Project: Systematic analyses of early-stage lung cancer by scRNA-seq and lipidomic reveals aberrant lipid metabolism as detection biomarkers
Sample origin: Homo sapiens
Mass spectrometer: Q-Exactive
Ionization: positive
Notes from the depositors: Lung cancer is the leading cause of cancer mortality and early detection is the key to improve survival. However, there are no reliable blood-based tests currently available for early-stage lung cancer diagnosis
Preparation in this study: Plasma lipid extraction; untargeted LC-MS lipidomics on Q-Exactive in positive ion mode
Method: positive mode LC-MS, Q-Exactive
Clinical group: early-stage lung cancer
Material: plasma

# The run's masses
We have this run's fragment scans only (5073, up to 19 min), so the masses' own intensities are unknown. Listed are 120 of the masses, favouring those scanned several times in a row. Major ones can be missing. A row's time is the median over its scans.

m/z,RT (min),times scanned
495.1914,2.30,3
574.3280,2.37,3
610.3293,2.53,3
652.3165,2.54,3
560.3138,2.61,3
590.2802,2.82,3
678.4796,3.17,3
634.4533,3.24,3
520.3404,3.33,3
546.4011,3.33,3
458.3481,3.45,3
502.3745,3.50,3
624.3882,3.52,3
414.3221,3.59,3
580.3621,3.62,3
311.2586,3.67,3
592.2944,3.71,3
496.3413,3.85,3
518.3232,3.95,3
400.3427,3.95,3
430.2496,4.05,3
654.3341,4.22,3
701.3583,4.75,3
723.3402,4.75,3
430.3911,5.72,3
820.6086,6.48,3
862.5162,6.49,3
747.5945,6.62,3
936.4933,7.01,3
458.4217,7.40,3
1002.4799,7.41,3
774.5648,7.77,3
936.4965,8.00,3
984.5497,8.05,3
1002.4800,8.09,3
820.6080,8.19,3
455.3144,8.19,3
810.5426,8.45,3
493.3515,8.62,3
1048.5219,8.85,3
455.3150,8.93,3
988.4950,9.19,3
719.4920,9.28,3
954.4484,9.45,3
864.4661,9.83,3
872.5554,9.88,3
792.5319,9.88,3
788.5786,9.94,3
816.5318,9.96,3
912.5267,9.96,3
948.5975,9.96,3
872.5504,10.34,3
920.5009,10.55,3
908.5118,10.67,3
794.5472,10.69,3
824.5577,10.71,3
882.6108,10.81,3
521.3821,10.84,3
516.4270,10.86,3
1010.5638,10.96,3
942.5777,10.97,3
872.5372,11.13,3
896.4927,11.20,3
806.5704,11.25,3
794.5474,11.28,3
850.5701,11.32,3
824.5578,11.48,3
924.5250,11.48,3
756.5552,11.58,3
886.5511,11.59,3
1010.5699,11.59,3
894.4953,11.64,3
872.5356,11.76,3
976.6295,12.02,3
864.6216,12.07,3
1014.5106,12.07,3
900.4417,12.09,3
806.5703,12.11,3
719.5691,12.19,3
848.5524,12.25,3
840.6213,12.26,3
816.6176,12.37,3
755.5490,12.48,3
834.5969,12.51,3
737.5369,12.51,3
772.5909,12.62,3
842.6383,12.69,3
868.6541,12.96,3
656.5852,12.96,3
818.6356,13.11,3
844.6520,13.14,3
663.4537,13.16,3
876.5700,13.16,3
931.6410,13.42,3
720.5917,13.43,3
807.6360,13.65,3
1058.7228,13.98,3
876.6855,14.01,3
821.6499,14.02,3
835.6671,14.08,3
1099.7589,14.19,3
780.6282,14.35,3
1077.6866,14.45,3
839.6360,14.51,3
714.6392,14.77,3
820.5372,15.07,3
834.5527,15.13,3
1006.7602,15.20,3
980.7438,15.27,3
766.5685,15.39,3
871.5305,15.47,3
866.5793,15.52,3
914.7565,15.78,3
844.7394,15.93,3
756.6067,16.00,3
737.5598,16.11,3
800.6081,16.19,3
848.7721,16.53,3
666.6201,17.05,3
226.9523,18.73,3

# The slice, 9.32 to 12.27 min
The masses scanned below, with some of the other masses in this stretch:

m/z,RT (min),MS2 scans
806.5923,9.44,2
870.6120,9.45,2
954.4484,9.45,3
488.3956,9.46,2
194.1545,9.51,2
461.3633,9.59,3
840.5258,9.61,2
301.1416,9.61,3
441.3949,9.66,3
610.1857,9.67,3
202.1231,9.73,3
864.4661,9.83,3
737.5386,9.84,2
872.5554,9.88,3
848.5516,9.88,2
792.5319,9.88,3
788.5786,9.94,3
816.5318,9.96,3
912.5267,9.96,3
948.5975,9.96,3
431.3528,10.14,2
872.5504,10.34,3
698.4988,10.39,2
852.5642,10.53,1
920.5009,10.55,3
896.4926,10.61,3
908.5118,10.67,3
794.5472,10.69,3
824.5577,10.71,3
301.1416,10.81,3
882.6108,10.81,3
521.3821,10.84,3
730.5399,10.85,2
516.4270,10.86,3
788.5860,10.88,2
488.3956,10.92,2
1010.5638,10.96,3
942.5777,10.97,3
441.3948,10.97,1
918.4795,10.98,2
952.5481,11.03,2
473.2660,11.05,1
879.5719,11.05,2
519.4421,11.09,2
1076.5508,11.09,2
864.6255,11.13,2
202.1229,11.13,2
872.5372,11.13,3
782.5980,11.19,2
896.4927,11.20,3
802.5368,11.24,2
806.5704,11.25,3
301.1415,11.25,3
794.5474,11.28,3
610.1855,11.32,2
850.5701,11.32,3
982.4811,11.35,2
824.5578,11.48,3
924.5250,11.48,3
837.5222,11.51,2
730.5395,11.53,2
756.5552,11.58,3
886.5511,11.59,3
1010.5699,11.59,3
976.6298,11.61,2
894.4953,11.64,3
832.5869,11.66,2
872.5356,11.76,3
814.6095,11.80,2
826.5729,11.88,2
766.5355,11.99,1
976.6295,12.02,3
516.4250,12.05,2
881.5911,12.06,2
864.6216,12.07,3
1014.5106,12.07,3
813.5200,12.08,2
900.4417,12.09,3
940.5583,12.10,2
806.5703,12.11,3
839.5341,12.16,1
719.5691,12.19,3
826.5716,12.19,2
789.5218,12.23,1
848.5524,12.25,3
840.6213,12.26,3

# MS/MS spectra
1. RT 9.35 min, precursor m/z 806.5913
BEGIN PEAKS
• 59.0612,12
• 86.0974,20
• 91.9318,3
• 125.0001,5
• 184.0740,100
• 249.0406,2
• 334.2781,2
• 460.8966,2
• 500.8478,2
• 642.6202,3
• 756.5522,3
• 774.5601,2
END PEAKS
Tentatively the lipid PC 35:1;O2 (C43H84NO10P, [M+H]+).
Peak formulas, by exact mass:
86.0974: C5H12N+
125.0001: C2H6O4P+
184.0740: C5H15NO4P+

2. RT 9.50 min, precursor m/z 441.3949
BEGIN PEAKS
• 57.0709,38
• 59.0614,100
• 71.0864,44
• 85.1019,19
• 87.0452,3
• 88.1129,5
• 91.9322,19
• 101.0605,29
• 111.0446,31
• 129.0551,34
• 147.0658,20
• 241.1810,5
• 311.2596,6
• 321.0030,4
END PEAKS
Ion C27H53O4+, likely [M+H]+ of C27H52O4; structure open. Class: Fatty Acyls.
Peak formulas, by exact mass:
57.0709: C4H9+
71.0864: C5H11+
85.1019: C6H13+
101.0605: C5H9O2+
111.0446: C6H7O2+
129.0551: C6H9O3+
147.0658: C6H11O4+
241.1810: C14H25O3+
311.2596: C19H35O3+
Candidates for C27H52O4 [M+H]+, with the chance of each:
CCCCCCCCCCCCCOC(=O)CCCCC(=O)OCCCCCCCC (in silico), p=0.14
something else, p=0.86

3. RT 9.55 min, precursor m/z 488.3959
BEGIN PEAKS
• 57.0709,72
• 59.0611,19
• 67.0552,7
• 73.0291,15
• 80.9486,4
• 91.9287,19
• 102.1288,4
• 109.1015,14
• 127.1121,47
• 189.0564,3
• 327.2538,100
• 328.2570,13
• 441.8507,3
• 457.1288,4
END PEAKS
Best ion formula, uncertain: C27H54NO6+.
Peak formulas, by exact mass:
57.0709: C4H9+
67.0552: C5H7+
73.0291: C3H5O2+
109.1015: C8H13+
127.1121: C8H15O+
327.2538: C19H35O4+

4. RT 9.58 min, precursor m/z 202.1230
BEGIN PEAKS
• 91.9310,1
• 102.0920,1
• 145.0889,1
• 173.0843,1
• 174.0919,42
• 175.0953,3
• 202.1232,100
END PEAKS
Tentatively 6-ethoxy-2,4-dimethylquinoline, CCOc1ccc2nc(C)cc(C)c2c1 (C13H15NO, [M+H]+).
Peak formulas, by exact mass:
174.0919: C11H12NO+ (C2H4 lost)
202.1232: precursor
Candidates for C13H15NO [M+H]+, with the chance of each:
6-ethoxy-2,4-dimethylquinoline, CCOc1ccc2nc(C)cc(C)c2c1, p=0.66
something else, p=0.34

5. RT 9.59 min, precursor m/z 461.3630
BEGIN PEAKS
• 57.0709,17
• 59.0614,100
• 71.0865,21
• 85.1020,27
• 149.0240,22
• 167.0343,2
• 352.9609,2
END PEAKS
The ion is C29H49O4+. This scan alone may not settle the call. Some main peaks are unassigned, so the spectrum may be mixed.

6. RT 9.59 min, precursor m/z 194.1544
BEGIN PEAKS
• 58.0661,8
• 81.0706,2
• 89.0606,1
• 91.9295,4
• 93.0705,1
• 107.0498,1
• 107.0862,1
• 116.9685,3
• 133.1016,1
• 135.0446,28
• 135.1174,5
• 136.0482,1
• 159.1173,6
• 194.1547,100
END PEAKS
Ion C12H20NO+, likely [M+H]+ of C12H19NO; structure open.

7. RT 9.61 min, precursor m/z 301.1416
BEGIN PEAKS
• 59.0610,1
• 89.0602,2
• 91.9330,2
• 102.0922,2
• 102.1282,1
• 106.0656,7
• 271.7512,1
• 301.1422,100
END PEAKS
Fragments with one fitting formula: 106.0656 C7H8N+, 102.1282 C6H16N+, 89.0602 C4H9O2+, 59.0610 C2H7N2+. Commonly read as 89.0602 (polyethylene glycol unit), though other structures fit.

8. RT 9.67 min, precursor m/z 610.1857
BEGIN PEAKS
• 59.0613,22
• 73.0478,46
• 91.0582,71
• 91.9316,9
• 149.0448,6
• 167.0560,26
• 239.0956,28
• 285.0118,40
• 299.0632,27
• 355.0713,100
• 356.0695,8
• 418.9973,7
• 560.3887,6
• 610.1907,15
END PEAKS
Reads as siloxane background ion.

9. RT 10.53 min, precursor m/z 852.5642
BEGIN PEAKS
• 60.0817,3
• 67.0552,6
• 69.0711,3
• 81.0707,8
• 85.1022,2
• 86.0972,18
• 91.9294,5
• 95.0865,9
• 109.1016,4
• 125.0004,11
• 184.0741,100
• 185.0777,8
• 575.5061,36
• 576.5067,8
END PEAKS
Best ion formula, uncertain: C43H83NO13P+. This ion alone may not settle the call.
Peak formulas, by exact mass:
67.0552: C5H7+
81.0707: C6H9+
95.0865: C7H11+
125.0004: C2H6O4P+
184.0741: C5H15NO4P+
575.5061: C37H67O4+

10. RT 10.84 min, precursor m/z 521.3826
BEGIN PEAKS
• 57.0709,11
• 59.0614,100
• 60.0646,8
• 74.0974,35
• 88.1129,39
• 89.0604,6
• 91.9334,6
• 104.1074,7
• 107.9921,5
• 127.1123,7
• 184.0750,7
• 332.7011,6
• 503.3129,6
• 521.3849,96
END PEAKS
The ion is C29H54NaO6+. Some main peaks are unassigned, so the spectrum may be mixed.

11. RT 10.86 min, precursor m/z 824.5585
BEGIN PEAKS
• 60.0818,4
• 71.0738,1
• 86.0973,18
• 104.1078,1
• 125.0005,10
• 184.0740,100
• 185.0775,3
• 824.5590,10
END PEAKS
Likely the lipid PC 36:2 (C44H84NO8P, [M+K]+). This ion alone may not settle the call.
Peak formulas, by exact mass:
86.0973: C5H12N+
824.5590: precursor

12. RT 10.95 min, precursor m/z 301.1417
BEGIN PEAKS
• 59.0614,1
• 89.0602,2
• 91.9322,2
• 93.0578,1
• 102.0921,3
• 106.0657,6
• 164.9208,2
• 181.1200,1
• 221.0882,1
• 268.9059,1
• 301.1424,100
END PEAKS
Fragments with one fitting formula: 106.0657 C7H8N+, 89.0602 C4H9O2+, 59.0614 C2H7N2+. Commonly read as 89.0602 (polyethylene glycol unit), though other structures fit.

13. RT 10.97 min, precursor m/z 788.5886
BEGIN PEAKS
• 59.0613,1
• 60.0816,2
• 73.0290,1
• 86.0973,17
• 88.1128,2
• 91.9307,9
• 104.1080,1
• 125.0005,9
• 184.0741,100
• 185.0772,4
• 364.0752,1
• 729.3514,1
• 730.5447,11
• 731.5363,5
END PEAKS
Best ion formula, uncertain: C42H83N3O8P+.
Peak formulas, by exact mass:
86.0973: C5H12N+
125.0005: C2H6O4P+
730.5447: C40H77NO8P+ (C2H6N2 lost)
731.5363: C39H76N2O8P+ (C3H7N lost)

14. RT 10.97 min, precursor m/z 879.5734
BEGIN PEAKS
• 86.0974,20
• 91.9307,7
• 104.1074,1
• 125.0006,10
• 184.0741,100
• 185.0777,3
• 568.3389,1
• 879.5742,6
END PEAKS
Best ion formula, uncertain: C45H85NO13P+. The selected precursor is its M+1 isotope peak.

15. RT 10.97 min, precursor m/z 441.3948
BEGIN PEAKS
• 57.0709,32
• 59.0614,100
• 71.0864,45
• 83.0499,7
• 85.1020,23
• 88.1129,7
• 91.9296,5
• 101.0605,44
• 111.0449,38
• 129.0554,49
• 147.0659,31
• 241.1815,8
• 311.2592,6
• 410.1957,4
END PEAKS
Ion C27H53O4+, likely [M+H]+ of C27H52O4; structure open. Class: Fatty Acyls.
Peak formulas, by exact mass:
57.0709: C4H9+
71.0864: C5H11+
83.0499: C5H7O+
85.1020: C6H13+
101.0605: C5H9O2+
111.0449: C6H7O2+
129.0554: C6H9O3+
147.0659: C6H11O4+
241.1815: C14H25O3+
311.2592: C19H35O3+
Candidates for C27H52O4 [M+H]+, with the chance of each:
CCCCCCCCCCCCCOC(=O)CCCCC(=O)OCCCCCCCC (in silico), p=0.14
something else, p=0.86

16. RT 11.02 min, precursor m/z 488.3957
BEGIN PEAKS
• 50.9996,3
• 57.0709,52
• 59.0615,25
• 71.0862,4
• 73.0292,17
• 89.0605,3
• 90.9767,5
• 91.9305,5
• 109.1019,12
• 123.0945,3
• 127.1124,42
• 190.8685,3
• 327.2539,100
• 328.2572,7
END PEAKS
Best ion formula, uncertain: C27H54NO6+.
Peak formulas, by exact mass:
57.0709: C4H9+
73.0292: C3H5O2+
109.1019: C8H13+
127.1124: C8H15O+
327.2539: C19H35O4+

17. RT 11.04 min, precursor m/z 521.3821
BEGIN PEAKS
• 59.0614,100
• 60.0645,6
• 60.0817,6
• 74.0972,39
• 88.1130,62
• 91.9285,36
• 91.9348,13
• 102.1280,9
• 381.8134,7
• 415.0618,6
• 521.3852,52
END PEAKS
The ion is C29H54NaO6+. This scan alone may not settle the call. Some main peaks are unassigned, so the spectrum may be mixed.

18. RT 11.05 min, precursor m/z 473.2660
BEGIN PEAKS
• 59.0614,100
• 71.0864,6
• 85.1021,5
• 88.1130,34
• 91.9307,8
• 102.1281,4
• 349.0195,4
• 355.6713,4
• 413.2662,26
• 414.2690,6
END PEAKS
Candidate ion formulas, none certain: C26H37N2O6+ 0.25. Fragments with one fitting formula: 88.1130 C5H14N+, 71.0864 C5H11+, 59.0614 C2H7N2+.

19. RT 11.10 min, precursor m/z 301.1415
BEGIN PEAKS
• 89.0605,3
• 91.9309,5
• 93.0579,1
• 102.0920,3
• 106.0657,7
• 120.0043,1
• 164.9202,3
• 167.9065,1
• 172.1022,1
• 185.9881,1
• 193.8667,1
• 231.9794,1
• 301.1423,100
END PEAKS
Fragments with one fitting formula: 106.0657 C7H8N+, 89.0605 C4H9O2+. Commonly read as 89.0605 (polyethylene glycol unit), though other structures fit.

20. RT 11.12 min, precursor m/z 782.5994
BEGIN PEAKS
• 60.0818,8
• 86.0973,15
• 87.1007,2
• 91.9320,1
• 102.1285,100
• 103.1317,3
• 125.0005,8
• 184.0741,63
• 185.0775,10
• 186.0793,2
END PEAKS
Fragments with one fitting formula: 102.1285 C6H16N+, 86.0973 C5H12N+, 60.0818 C3H10N+.

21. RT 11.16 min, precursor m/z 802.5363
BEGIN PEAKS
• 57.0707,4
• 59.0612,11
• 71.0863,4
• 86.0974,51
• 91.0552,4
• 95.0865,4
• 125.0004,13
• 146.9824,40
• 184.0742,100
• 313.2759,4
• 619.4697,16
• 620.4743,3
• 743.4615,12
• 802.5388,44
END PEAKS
Best ion formula, uncertain: C44H78NNaO8P+. Class: Glycerophospholipids.
Peak formulas, by exact mass:
57.0707: C4H9+
71.0863: C5H11+
86.0974: C5H12N+
91.0552: C7H7+
95.0865: C7H11+
146.9824: C2H5NaO4P+
313.2759: C19H37O3+
802.5388: precursor

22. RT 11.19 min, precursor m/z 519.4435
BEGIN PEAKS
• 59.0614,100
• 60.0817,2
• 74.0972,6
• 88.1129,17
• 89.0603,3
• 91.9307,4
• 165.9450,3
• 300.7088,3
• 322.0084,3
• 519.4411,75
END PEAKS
Best ion formula, uncertain: C31H60NaO4+. This ion alone may not settle the call. Some main peaks are unassigned, so the spectrum may be mixed.

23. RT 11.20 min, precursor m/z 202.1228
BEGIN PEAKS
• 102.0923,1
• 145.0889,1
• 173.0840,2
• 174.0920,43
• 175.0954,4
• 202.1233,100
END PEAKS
Tentatively 6-ethoxy-2,4-dimethylquinoline, CCOc1ccc2nc(C)cc(C)c2c1 (C13H15NO, [M+H]+). Class: Quinolines and derivatives.
Peak formulas, by exact mass:
174.0920: C11H12NO+ (C2H4 lost)
202.1233: precursor
Candidates for C13H15NO [M+H]+, with the chance of each:
6-ethoxy-2,4-dimethylquinoline, CCOc1ccc2nc(C)cc(C)c2c1, p=0.67
something else, p=0.33

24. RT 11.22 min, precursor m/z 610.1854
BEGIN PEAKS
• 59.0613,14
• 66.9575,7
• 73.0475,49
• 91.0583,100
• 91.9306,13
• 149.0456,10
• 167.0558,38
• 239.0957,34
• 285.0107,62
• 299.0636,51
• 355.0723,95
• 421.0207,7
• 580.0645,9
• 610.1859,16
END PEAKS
Reads as siloxane background ion.

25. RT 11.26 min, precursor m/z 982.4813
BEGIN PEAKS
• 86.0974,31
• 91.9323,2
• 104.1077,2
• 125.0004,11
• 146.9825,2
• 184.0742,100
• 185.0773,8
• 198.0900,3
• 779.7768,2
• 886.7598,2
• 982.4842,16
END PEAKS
Best ion formula, uncertain: C49H79KNNaO13P+. This ion alone may not settle the call.
Peak formulas, by exact mass:
86.0974: C5H12N+
982.4842: precursor

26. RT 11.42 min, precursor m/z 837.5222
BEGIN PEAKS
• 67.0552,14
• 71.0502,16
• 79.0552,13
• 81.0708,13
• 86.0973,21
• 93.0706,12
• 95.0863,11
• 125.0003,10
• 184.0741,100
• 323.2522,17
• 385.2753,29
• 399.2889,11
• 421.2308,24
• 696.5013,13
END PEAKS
Fragments with one fitting formula: 95.0863 C7H11+, 93.0706 C7H9+, 86.0973 C5H12N+, 81.0708 C6H9+, 79.0552 C6H7+, 71.0502 C4H7O+, 67.0552 C5H7+.

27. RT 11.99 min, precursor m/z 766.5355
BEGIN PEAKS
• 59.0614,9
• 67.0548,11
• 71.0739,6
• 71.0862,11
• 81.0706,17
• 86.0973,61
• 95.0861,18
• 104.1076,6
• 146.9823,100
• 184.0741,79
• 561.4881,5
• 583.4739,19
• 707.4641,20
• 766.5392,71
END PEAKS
Ion C41H78NNaO8P+, likely [M+Na]+ of C41H78NO8P; structure open. Class: Glycerophospholipids.
Peak formulas, by exact mass:
67.0548: C5H7+
71.0862: C5H11+
81.0706: C6H9+
86.0973: C5H12N+
95.0861: C7H11+
104.1076: C5H14NO+
146.9823: C2H5NaO4P+
707.4641: C38H69NaO8P+ (C3H9N lost)
766.5392: precursor

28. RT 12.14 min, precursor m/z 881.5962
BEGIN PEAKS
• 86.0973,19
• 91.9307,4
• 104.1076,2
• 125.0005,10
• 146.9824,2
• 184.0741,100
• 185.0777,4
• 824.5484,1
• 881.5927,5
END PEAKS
Best ion formula, uncertain: C45H87NO13P+. The selected precursor is its M+1 isotope peak.

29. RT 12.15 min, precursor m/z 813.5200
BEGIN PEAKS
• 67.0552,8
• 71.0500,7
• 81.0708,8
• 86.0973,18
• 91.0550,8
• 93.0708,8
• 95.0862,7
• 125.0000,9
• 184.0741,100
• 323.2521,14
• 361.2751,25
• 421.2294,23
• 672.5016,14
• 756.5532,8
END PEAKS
Precursor loses C2H8NO4P to 672.5016. Fragments with one fitting formula: 95.0862 C7H11+, 93.0708 C7H9+, 91.0550 C7H7+, 86.0973 C5H12N+, 81.0708 C6H9+, 67.0552 C5H7+.

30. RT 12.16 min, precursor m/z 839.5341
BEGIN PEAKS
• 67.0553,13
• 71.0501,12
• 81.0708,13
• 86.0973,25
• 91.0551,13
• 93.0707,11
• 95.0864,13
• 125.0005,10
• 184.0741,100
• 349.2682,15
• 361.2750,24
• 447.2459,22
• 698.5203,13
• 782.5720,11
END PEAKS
Precursor loses C2H8NO4P to 698.5203. Fragments with one fitting formula: 95.0864 C7H11+, 93.0707 C7H9+, 91.0551 C7H7+, 86.0973 C5H12N+, 81.0708 C6H9+, 71.0501 C4H7O+, 67.0553 C5H7+.

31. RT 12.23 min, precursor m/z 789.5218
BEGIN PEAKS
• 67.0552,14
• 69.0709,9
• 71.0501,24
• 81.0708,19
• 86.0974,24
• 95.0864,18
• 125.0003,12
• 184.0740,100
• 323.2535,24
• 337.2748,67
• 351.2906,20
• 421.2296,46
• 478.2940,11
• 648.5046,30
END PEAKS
Precursor loses C2H8NO4P to 648.5046. Fragments with one fitting formula: 95.0864 C7H11+, 86.0974 C5H12N+, 81.0708 C6H9+, 71.0501 C4H7O+, 69.0709 C5H9+, 67.0552 C5H7+.

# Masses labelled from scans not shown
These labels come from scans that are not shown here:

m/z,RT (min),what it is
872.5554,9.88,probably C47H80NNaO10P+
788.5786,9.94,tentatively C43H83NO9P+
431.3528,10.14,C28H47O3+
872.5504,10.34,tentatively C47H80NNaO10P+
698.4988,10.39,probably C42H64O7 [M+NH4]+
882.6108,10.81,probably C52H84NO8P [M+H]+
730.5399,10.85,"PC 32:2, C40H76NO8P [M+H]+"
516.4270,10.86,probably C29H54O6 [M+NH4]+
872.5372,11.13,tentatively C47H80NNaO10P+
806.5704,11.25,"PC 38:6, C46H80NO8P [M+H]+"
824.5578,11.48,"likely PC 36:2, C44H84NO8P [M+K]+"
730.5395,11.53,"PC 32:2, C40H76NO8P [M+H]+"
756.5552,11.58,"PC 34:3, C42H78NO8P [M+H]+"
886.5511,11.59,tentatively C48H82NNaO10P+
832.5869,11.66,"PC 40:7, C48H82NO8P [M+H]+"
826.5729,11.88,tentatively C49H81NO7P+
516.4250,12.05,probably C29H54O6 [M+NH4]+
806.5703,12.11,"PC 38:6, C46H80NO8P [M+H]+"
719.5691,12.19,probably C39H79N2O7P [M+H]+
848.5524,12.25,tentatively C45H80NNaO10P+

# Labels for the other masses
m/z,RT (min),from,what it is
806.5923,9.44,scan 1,"tentatively PC 35:1;O2, C43H84NO10P [M+H]+"
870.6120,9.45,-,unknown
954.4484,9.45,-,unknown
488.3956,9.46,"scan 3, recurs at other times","tentatively C27H54NO6+ (perhaps background, or a peak's tail)"
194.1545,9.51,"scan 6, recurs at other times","probably C12H19NO [M+H]+ (perhaps background, or a peak's tail)"
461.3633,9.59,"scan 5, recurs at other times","probably C29H49O4+ (the spectrum may be mixed) (perhaps background, or a peak's tail)"
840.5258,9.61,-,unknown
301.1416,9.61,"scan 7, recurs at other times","unknown (perhaps background, or a peak's tail)"
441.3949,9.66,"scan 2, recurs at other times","probably C27H52O4 [M+H]+ (perhaps background, or a peak's tail)"
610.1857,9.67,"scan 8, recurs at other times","probably a siloxane background ion (perhaps background, or a peak's tail)"
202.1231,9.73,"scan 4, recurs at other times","tentatively 6-ethoxy-2,4-dimethylquinoline, C13H15NO [M+H]+ (perhaps background, or a peak's tail)"
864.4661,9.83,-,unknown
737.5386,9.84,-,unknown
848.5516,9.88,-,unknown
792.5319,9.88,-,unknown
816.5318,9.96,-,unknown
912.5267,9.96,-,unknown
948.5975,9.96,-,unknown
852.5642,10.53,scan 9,tentatively C43H83NO13P+
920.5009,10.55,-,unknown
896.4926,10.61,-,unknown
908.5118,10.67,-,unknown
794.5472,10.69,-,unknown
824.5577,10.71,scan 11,"likely PC 36:2, C44H84NO8P [M+K]+"
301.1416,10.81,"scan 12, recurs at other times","unknown (perhaps background, or a peak's tail)"
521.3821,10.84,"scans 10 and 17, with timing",probably [M+Na]+ of the molecule that gives 516.4270 (C29H54O6)
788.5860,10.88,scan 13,tentatively C42H83N3O8P+
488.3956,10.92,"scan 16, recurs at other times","tentatively C27H54NO6+ (perhaps background, or a peak's tail)"
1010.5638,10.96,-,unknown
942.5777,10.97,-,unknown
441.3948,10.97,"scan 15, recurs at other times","probably C27H52O4 [M+H]+ (perhaps background, or a peak's tail)"
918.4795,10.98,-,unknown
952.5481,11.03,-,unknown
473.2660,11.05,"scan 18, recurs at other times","unknown (perhaps background, or a peak's tail)"
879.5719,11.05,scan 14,perhaps an isotope peak of C45H85NO13P+
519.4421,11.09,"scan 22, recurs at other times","tentatively C31H60NaO4+ (the spectrum may be mixed) (perhaps background, or a peak's tail)"
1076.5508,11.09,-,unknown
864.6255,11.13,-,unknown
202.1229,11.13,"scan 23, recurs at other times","tentatively 6-ethoxy-2,4-dimethylquinoline, C13H15NO [M+H]+ (perhaps background, or a peak's tail)"
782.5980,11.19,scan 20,unknown
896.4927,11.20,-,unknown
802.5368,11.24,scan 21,tentatively C44H78NNaO8P+
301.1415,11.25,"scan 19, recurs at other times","unknown (perhaps background, or a peak's tail)"
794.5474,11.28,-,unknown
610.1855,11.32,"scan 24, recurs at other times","probably a siloxane background ion (perhaps background, or a peak's tail)"
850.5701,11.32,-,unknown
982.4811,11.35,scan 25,tentatively C49H79KNNaO13P+
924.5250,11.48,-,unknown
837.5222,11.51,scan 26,unknown
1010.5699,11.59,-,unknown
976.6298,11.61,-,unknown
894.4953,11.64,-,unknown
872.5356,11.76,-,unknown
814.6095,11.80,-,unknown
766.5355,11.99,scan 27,probably C41H78NO8P [M+Na]+
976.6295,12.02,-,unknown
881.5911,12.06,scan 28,perhaps an isotope peak of C45H87NO13P+
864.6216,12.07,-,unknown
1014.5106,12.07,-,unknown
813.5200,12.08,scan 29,unknown
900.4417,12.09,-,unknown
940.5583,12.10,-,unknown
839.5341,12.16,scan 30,unknown
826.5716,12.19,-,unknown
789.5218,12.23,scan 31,unknown
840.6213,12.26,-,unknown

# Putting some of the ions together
- At 10.86 min, 2 masses probably come from one molecule, C29H54O6: 516.4270 [M+NH4]+ and 521.3821 [M+Na]+.